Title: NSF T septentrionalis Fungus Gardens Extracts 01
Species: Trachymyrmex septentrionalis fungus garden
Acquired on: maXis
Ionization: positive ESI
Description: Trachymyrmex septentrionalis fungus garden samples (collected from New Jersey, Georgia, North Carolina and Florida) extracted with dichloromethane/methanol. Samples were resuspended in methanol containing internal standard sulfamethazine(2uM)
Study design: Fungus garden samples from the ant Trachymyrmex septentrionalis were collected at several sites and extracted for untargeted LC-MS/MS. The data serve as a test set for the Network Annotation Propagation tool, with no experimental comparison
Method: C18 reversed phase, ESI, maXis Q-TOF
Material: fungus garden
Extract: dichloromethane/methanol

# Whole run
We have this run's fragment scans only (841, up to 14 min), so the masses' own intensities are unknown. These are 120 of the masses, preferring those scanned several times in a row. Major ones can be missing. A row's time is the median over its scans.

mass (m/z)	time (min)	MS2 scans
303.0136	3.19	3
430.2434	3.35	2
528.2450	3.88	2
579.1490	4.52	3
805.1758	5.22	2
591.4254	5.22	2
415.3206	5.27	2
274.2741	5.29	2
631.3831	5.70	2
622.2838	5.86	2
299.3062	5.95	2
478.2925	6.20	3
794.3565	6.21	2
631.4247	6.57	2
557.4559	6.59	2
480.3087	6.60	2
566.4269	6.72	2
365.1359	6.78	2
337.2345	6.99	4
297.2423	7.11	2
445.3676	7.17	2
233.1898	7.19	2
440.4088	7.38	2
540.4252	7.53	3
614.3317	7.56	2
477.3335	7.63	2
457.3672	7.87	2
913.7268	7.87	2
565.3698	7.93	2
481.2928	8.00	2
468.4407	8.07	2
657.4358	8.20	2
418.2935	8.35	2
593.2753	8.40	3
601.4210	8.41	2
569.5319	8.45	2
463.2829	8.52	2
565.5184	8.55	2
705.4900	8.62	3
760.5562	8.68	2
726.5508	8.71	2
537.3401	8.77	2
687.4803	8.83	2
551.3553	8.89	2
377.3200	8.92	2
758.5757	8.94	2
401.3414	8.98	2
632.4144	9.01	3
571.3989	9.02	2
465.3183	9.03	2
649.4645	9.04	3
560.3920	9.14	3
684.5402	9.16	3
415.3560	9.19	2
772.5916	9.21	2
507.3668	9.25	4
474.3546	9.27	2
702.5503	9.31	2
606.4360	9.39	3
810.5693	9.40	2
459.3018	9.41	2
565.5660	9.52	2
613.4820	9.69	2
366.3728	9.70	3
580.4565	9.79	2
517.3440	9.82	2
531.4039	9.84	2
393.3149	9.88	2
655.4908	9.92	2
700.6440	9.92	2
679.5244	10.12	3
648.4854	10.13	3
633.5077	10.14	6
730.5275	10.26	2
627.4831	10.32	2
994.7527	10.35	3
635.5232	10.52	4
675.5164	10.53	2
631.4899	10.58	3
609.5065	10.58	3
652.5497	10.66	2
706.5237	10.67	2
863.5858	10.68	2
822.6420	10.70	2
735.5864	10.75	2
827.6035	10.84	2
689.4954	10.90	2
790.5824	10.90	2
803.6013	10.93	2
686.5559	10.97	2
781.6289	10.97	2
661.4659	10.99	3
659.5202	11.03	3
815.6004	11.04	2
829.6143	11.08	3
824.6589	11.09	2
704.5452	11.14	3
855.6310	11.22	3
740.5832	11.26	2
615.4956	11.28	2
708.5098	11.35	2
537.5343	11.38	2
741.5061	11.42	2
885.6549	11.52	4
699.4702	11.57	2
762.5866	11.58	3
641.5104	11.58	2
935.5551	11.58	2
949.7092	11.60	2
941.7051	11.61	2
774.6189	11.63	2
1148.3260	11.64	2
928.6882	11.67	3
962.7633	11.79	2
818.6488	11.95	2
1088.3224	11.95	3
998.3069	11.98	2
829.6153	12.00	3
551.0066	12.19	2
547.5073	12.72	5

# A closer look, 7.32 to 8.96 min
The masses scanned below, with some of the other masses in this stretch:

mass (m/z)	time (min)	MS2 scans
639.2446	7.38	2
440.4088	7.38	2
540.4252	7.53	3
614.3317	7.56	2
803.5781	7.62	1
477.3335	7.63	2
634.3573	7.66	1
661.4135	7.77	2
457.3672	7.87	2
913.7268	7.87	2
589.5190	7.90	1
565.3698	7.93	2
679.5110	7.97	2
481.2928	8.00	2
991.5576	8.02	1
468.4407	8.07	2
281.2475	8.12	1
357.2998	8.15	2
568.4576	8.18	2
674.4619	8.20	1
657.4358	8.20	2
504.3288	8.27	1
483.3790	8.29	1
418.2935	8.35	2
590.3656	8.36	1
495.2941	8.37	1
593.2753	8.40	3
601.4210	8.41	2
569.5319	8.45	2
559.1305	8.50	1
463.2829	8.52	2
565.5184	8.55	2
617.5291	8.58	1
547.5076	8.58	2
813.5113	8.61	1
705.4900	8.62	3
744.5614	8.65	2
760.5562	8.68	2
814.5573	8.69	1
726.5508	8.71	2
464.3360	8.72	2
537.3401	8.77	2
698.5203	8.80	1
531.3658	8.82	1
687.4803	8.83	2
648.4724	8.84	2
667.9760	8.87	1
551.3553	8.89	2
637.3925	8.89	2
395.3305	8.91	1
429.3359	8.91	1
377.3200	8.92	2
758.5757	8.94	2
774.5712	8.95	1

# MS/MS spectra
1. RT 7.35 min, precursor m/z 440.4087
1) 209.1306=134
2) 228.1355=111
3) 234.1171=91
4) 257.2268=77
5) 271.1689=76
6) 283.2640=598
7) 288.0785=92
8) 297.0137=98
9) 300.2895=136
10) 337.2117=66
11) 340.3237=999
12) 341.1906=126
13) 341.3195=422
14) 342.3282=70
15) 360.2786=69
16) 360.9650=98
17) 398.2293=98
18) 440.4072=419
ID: Ion formula C27H54NO3+; adduct and structure open. This scan alone may not settle the call.

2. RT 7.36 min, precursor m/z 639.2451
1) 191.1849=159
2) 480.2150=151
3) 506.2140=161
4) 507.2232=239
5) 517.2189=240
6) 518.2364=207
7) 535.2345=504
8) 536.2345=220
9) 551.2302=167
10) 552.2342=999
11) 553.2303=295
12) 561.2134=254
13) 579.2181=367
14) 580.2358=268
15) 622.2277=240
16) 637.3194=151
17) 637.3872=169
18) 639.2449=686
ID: Ion formula C35H35N4O8+; adduct and structure open. This scan alone may not settle the call.

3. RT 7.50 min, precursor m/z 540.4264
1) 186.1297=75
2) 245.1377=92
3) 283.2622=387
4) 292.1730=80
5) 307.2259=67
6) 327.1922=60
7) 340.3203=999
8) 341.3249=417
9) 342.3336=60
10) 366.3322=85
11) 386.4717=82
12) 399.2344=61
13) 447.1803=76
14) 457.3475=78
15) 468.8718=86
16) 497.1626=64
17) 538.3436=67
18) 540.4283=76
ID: Best ion formula, uncertain: C31H58NO6+. (p = 0.80).
Peak assignments:
- 245.1377 = C12H21O5+
- 283.2622 = C18H35O2+
- 307.2259 = C19H31O3+
- 340.3203 = C21H42NO2+
- 540.4283 = C31H58NO6+ (precursor)

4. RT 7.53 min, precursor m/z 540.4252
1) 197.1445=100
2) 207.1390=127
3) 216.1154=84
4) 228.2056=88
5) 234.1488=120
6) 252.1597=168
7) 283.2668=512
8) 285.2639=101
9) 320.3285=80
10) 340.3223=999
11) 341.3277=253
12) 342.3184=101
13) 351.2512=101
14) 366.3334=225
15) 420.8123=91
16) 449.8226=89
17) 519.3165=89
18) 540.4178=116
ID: Best ion formula, uncertain: C31H58NO6+. (p = 0.78).
Peak assignments:
- 234.1488 = C14H20NO2+
- 252.1597 = C14H22NO3+
- 340.3223 = C21H42NO2+
- 351.2512 = C21H35O4+

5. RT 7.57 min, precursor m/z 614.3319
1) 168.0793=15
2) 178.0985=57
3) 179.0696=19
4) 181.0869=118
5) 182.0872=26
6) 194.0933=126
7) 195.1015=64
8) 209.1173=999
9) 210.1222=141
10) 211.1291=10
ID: Ion C34H48NO9+, likely [M+NH4]+ of C34H44O9; structure open. (p = 0.80).
Peak assignments:
- 194.0933 = C11H14O3+•
- 195.1015 = C11H15O3+
- 209.1173 = C12H17O3+
Chance of each structure for C34H44O9 [M+NH4]+:
- CC=Cc1cc(OC)c(OC(C)Cc2cc(OC)c(OC(C)Cc3cc(OC)c(OC)c(OC)c3)c(OC)c2)c(OC)c1, p=0.45
- something else, p=0.55

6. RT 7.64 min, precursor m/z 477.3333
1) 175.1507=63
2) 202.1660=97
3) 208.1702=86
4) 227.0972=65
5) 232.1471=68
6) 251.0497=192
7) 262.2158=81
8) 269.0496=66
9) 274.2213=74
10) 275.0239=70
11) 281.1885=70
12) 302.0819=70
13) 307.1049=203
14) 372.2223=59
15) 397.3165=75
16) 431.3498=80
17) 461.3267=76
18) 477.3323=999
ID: Ion formula C30H46NaO3+; adduct and structure open. Another ion of the same compound would help confirm this.

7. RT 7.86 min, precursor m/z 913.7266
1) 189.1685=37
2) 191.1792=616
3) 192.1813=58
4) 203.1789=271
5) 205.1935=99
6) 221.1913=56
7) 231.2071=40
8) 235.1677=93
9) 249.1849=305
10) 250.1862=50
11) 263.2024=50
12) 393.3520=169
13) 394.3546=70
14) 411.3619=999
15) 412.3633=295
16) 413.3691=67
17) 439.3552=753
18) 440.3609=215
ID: Ion formula C60H97O6+; adduct and structure open. (p = 0.96).
Peak assignments:
- 191.1792 = C14H23+
- 203.1789 = C15H23+
- 249.1849 = C16H25O2+
- 393.3520 = C29H45+
- 411.3619 = C29H47O+
- 439.3552 = C30H47O2+

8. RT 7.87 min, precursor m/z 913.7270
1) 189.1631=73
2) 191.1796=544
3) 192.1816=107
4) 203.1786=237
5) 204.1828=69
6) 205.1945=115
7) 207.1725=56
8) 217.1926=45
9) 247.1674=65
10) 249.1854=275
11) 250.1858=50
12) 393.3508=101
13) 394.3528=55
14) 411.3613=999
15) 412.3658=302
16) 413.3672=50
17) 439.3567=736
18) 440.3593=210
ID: Ion formula C60H97O6+; adduct and structure open. (p = 0.96).
Peak assignments:
- 189.1631 = C14H21+
- 191.1796 = C14H23+
- 203.1786 = C15H23+
- 205.1945 = C15H25+
- 249.1854 = C16H25O2+
- 393.3508 = C29H45+
- 411.3613 = C29H47O+
- 439.3567 = C30H47O2+

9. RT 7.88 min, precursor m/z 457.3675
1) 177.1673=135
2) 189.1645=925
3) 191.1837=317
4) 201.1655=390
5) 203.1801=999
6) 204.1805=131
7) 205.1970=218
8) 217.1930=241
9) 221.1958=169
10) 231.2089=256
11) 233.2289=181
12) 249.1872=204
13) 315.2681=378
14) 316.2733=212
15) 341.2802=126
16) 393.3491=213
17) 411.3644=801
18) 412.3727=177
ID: Ion formula C30H49O3+; adduct and structure open. This scan alone may not settle the call.

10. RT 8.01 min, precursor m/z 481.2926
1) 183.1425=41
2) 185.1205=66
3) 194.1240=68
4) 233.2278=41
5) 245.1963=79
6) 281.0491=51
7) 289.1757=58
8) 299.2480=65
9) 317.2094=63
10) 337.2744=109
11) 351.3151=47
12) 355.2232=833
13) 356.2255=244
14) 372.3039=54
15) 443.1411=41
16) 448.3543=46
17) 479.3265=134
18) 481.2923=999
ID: Ion C28H42NaO5+, likely [M+Na]+ of C28H42O5; structure open. (p = 0.78). Likely class: Prenol lipids. This scan alone may not settle the call.
Peak assignments:
- 337.2744 = C21H37O3+
- 355.2232 = C21H32NaO3+
- 481.2923 = C28H42NaO5+ (precursor)
Chance of each structure for C28H42O5 [M+Na]+:
- Chaxine B, CC(C)C(C)C=CC(C)C1CCC2C(=CC(=O)OC3(C)CCC(O)CC3=O)C(=O)CCC21C, p=0.29
- CC(C)C(C)C=CC(C)C1CCC2C(=CC(=O)OC3CCC(C)(O)C(=O)C3)C(=O)CCC21C, p=0.04
- something else, p=0.67

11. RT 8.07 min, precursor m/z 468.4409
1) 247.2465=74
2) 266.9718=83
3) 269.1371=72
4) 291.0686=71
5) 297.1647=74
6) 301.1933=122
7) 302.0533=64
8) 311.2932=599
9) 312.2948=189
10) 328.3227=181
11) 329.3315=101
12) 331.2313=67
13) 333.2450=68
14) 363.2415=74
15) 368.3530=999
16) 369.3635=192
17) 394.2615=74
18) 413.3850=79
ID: Ion formula C29H58NO3+; adduct and structure open. This scan alone may not settle the call. (p = 0.96).
Peak assignments:
- 311.2932 = C20H39O2+
- 368.3530 = C23H46NO2+

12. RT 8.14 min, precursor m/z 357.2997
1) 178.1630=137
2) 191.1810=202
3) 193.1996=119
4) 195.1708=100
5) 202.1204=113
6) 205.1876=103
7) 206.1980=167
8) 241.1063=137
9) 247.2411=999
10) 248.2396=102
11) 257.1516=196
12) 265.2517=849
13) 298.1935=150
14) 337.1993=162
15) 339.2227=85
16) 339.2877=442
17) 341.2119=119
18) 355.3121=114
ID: Ion C21H41O4+, likely [M+H]+ of C21H40O4; structure open. (p = 0.96).
Peak assignments:
- 247.2411 = C18H31+
- 265.2517 = C18H33O+ (loss of C3H8O3)
- 339.2877 = C21H39O3+ (loss of H2O)

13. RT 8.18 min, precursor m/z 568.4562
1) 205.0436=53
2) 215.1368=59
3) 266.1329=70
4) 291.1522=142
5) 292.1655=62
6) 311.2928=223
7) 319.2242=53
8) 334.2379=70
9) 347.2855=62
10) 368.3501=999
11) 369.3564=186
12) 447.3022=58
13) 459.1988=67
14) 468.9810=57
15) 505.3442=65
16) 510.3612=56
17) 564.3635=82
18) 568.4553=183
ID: Best ion formula, uncertain: C33H62NO6+.

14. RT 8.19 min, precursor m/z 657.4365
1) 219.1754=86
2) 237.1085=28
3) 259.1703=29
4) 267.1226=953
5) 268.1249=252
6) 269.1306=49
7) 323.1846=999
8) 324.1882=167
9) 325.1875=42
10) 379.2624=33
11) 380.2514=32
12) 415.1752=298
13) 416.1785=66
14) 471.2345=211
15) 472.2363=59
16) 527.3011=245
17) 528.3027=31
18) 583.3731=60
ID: Tentatively CC(C)(C)c1cc(CCC(=O)OCC(CO)(CO)COC(=O)CCc2cc(C(C)(C)C)c(O)c(C(C)(C)C)c2)cc(C(C)(C)C)c1O (C39H60O8, [M+H]+). (p = 0.62). Likely class: Benzene and substituted derivatives.
Peak assignments:
- 267.1226 = C14H19O5+
- 323.1846 = C18H27O5+
- 415.1752 = C23H27O7+
- 527.3011 = C31H43O7+
Chance of each structure for C39H60O8 [M+H]+:
- CC(C)(C)c1cc(CCC(=O)OCC(CO)(CO)COC(=O)CCc2cc(C(C)(C)C)c(O)c(C(C)(C)C)c2)cc(C(C)(C)C)c1O, p=0.62
- CC(C)(C)c1cc(CCC(=O)OCC(C)(COC(=O)CCc2cc(C(C)(C)C)c(O)c(C(C)(C)C)c2)C(O)O)cc(C(C)(C)C)c1O, p=0.07
- something else, p=0.31

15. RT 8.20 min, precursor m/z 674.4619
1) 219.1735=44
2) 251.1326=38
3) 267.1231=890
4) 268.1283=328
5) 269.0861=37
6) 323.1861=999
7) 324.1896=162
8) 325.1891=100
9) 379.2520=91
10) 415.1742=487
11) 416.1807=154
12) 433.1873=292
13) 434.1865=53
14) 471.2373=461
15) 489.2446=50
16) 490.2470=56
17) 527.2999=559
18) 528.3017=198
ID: Elutes with scan 14, and the two masses fit one molecule, C39H60O8, as [M+H]+ there and [M+NH4]+ here. The ion is then C39H64NO8+.
Peak assignments:
- 219.1735 = C15H23O+
- 267.1231 = C14H19O5+
- 323.1861 = C18H27O5+
- 416.1807 = C23H28O7+•
- 433.1873 = C23H29O8+

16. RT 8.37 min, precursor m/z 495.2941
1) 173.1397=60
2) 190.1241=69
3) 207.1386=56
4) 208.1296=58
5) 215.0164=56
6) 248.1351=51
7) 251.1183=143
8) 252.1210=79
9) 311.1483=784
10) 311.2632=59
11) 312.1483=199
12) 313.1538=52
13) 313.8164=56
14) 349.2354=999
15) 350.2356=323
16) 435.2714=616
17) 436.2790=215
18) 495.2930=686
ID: Mass differences fit C2H4O2 to 435.2714, C6H10O4 to 349.2354.

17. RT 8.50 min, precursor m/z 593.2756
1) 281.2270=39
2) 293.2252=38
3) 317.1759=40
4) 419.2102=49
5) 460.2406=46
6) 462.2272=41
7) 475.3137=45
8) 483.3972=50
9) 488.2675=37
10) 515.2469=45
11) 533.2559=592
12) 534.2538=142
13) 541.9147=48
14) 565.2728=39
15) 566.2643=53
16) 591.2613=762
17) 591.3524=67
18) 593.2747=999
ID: Best ion formula, uncertain: C35H37N4O5+. This scan alone may not settle the call.

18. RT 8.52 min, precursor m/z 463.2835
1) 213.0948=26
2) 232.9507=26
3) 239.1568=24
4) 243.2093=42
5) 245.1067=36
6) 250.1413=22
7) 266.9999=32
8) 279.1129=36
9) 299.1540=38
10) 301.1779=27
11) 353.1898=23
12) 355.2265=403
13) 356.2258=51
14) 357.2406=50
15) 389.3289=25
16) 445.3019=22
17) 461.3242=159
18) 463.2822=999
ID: Best ion formula, uncertain: C28H40NaO4+. This scan alone may not settle the call. (p = 0.70).
Peak assignments:
- 301.1779 = C17H26NaO3+
- 355.2265 = C23H31O3+
- 463.2822 = C28H40NaO4+ (precursor)
Chance of each structure for C28H40O4 [M+Na]+:
- Jiangxienone, CC(C)C(C)C=CC(C)C1CCC2C(=CC(=O)OC3(C)CCC=CC3=O)C(=O)CCC21C, p=0.13
- something else, p=0.87

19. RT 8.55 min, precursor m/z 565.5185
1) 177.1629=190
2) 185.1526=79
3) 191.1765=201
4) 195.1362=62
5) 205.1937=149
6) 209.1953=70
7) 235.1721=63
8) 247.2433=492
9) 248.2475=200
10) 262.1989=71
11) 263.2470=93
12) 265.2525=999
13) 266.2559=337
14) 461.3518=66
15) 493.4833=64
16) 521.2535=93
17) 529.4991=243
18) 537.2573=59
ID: Ion formula C36H69O4+; adduct and structure open. (p = 1.00). Likely class: Fatty Acyls.
Peak assignments:
- 177.1629 = C13H21+
- 185.1526 = C11H21O2+
- 265.2525 = C18H33O+
- 529.4991 = C36H65O2+ (loss of 2 H2O)

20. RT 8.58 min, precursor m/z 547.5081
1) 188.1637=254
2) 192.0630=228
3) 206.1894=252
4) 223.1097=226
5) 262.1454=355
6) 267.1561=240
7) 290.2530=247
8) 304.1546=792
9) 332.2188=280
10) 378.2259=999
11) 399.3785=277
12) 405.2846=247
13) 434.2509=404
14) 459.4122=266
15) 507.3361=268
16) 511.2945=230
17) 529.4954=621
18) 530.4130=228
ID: Best ion formula, uncertain: C36H67O3+. Some main peaks are unassigned, so the spectrum may be mixed.

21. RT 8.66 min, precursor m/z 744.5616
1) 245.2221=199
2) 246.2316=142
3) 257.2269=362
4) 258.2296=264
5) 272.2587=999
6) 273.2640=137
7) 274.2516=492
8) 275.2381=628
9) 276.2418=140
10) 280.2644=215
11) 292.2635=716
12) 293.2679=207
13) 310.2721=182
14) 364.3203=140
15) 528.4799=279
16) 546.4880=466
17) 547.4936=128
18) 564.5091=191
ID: Probably HexCer 35:2;O4, C41H77NO10, as [M+H]+. (p = 0.87).
Peak assignments:
- 257.2269 = C19H29+
- 272.2587 = C16H34NO2+
- 274.2516 = C19H32N+
- 280.2644 = C18H34NO+
- 292.2635 = C19H34NO+
- 364.3203 = C23H42NO2+
- 546.4880 = C35H64NO3+

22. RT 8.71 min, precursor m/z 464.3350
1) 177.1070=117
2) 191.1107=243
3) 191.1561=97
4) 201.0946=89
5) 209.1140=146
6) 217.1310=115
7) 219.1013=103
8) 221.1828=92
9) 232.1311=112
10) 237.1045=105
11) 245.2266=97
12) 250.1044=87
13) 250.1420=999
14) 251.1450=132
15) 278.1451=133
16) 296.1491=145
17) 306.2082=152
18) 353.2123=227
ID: Best ion formula, uncertain: C27H46NO5+. This scan alone may not settle the call.

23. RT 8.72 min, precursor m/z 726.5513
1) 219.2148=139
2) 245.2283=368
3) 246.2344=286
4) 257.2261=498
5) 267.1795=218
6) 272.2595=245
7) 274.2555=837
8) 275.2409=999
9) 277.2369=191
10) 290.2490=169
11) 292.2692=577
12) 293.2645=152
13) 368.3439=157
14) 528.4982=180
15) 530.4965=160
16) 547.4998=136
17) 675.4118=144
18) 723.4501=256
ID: Best ion formula, uncertain: C41H76NO9+.

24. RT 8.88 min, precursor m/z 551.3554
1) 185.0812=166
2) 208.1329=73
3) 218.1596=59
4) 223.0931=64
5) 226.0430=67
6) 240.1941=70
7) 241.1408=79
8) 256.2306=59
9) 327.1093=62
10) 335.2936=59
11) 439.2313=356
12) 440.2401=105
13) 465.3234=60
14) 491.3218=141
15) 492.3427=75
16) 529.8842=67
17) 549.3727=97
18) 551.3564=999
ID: Best ion formula, uncertain: C29H52NaO8+. This scan alone may not settle the call.

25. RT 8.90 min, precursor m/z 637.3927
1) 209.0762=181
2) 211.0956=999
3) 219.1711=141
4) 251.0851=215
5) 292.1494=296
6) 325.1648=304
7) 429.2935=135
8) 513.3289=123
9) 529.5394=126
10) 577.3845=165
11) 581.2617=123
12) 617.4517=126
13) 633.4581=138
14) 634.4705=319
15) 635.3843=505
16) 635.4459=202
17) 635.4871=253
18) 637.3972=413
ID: Best ion formula, uncertain: C35H57O10+.

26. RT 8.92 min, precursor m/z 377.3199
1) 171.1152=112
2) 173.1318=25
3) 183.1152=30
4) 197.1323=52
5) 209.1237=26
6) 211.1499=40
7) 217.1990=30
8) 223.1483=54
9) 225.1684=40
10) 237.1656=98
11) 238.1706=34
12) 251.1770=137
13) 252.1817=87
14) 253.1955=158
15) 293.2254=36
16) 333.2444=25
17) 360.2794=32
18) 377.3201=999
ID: Best ion formula, uncertain: C28H41+.

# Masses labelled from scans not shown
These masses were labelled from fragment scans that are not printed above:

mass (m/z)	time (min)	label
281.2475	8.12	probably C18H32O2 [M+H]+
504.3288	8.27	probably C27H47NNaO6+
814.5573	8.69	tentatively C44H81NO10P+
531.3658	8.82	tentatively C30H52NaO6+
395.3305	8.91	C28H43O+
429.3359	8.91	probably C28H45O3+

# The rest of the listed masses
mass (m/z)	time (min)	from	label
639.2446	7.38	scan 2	probably C35H35N4O8+
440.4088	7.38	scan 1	probably C27H54NO3+
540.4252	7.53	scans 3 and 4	tentatively C31H58NO6+
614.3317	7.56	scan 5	probably C34H44O9 [M+NH4]+
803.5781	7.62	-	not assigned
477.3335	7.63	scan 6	probably C30H46NaO3+
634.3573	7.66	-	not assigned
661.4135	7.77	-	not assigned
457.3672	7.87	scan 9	probably C30H49O3+
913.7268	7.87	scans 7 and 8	C60H97O6+
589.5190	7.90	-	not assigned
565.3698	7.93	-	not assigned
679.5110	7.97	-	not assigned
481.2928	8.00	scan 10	probably C28H42O5 [M+Na]+
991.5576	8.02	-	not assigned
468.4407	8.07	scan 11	probably C29H58NO3+
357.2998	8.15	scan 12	probably C21H40O4 [M+H]+
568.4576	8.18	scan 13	tentatively C33H62NO6+
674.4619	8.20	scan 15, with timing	probably [M+NH4]+ of the molecule that gives 657.4358 (C39H60O8), usually a lab contaminant
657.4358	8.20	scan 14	tentatively CC(C)(C)c1cc(CCC(=O)OCC(CO)(CO)COC(=O)CCc2cc(C(C)(C)C)c(O)c(C(C)(C)C)c2)cc(C(C)(C)C)c1O, C39H60O8 [M+H]+, usually a lab contaminant
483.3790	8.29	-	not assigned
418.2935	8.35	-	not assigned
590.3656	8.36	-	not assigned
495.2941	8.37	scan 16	not assigned
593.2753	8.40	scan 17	tentatively C35H37N4O5+
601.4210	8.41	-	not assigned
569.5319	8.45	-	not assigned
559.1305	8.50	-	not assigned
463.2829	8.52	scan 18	tentatively C28H40NaO4+
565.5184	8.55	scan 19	C36H69O4+
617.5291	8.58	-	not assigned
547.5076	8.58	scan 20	tentatively C36H67O3+ (the spectrum may be mixed)
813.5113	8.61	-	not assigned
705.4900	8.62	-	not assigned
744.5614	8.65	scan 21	likely HexCer 35:2;O4, C41H77NO10 [M+H]+
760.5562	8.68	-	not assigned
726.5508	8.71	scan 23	tentatively C41H76NO9+
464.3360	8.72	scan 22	tentatively C27H46NO5+
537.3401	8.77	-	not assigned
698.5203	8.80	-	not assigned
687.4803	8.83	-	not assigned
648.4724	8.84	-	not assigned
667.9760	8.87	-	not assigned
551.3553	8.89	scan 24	tentatively C29H52NaO8+
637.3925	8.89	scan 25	tentatively C35H57O10+
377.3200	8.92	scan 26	tentatively C28H41+
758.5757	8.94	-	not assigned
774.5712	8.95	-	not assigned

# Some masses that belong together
- At 8.20 min, 2 masses probably come from one molecule, tentatively CC(C)(C)c1cc(CCC(=O)OCC(CO)(CO)COC(=O)CCc2cc(C(C)(C)C)c(O)c(C(C)(C)C)c2)cc(C(C)(C)C)c1O (C39H60O8), usually a lab contaminant: 657.4358 [M+H]+ and 674.4619 [M+NH4]+.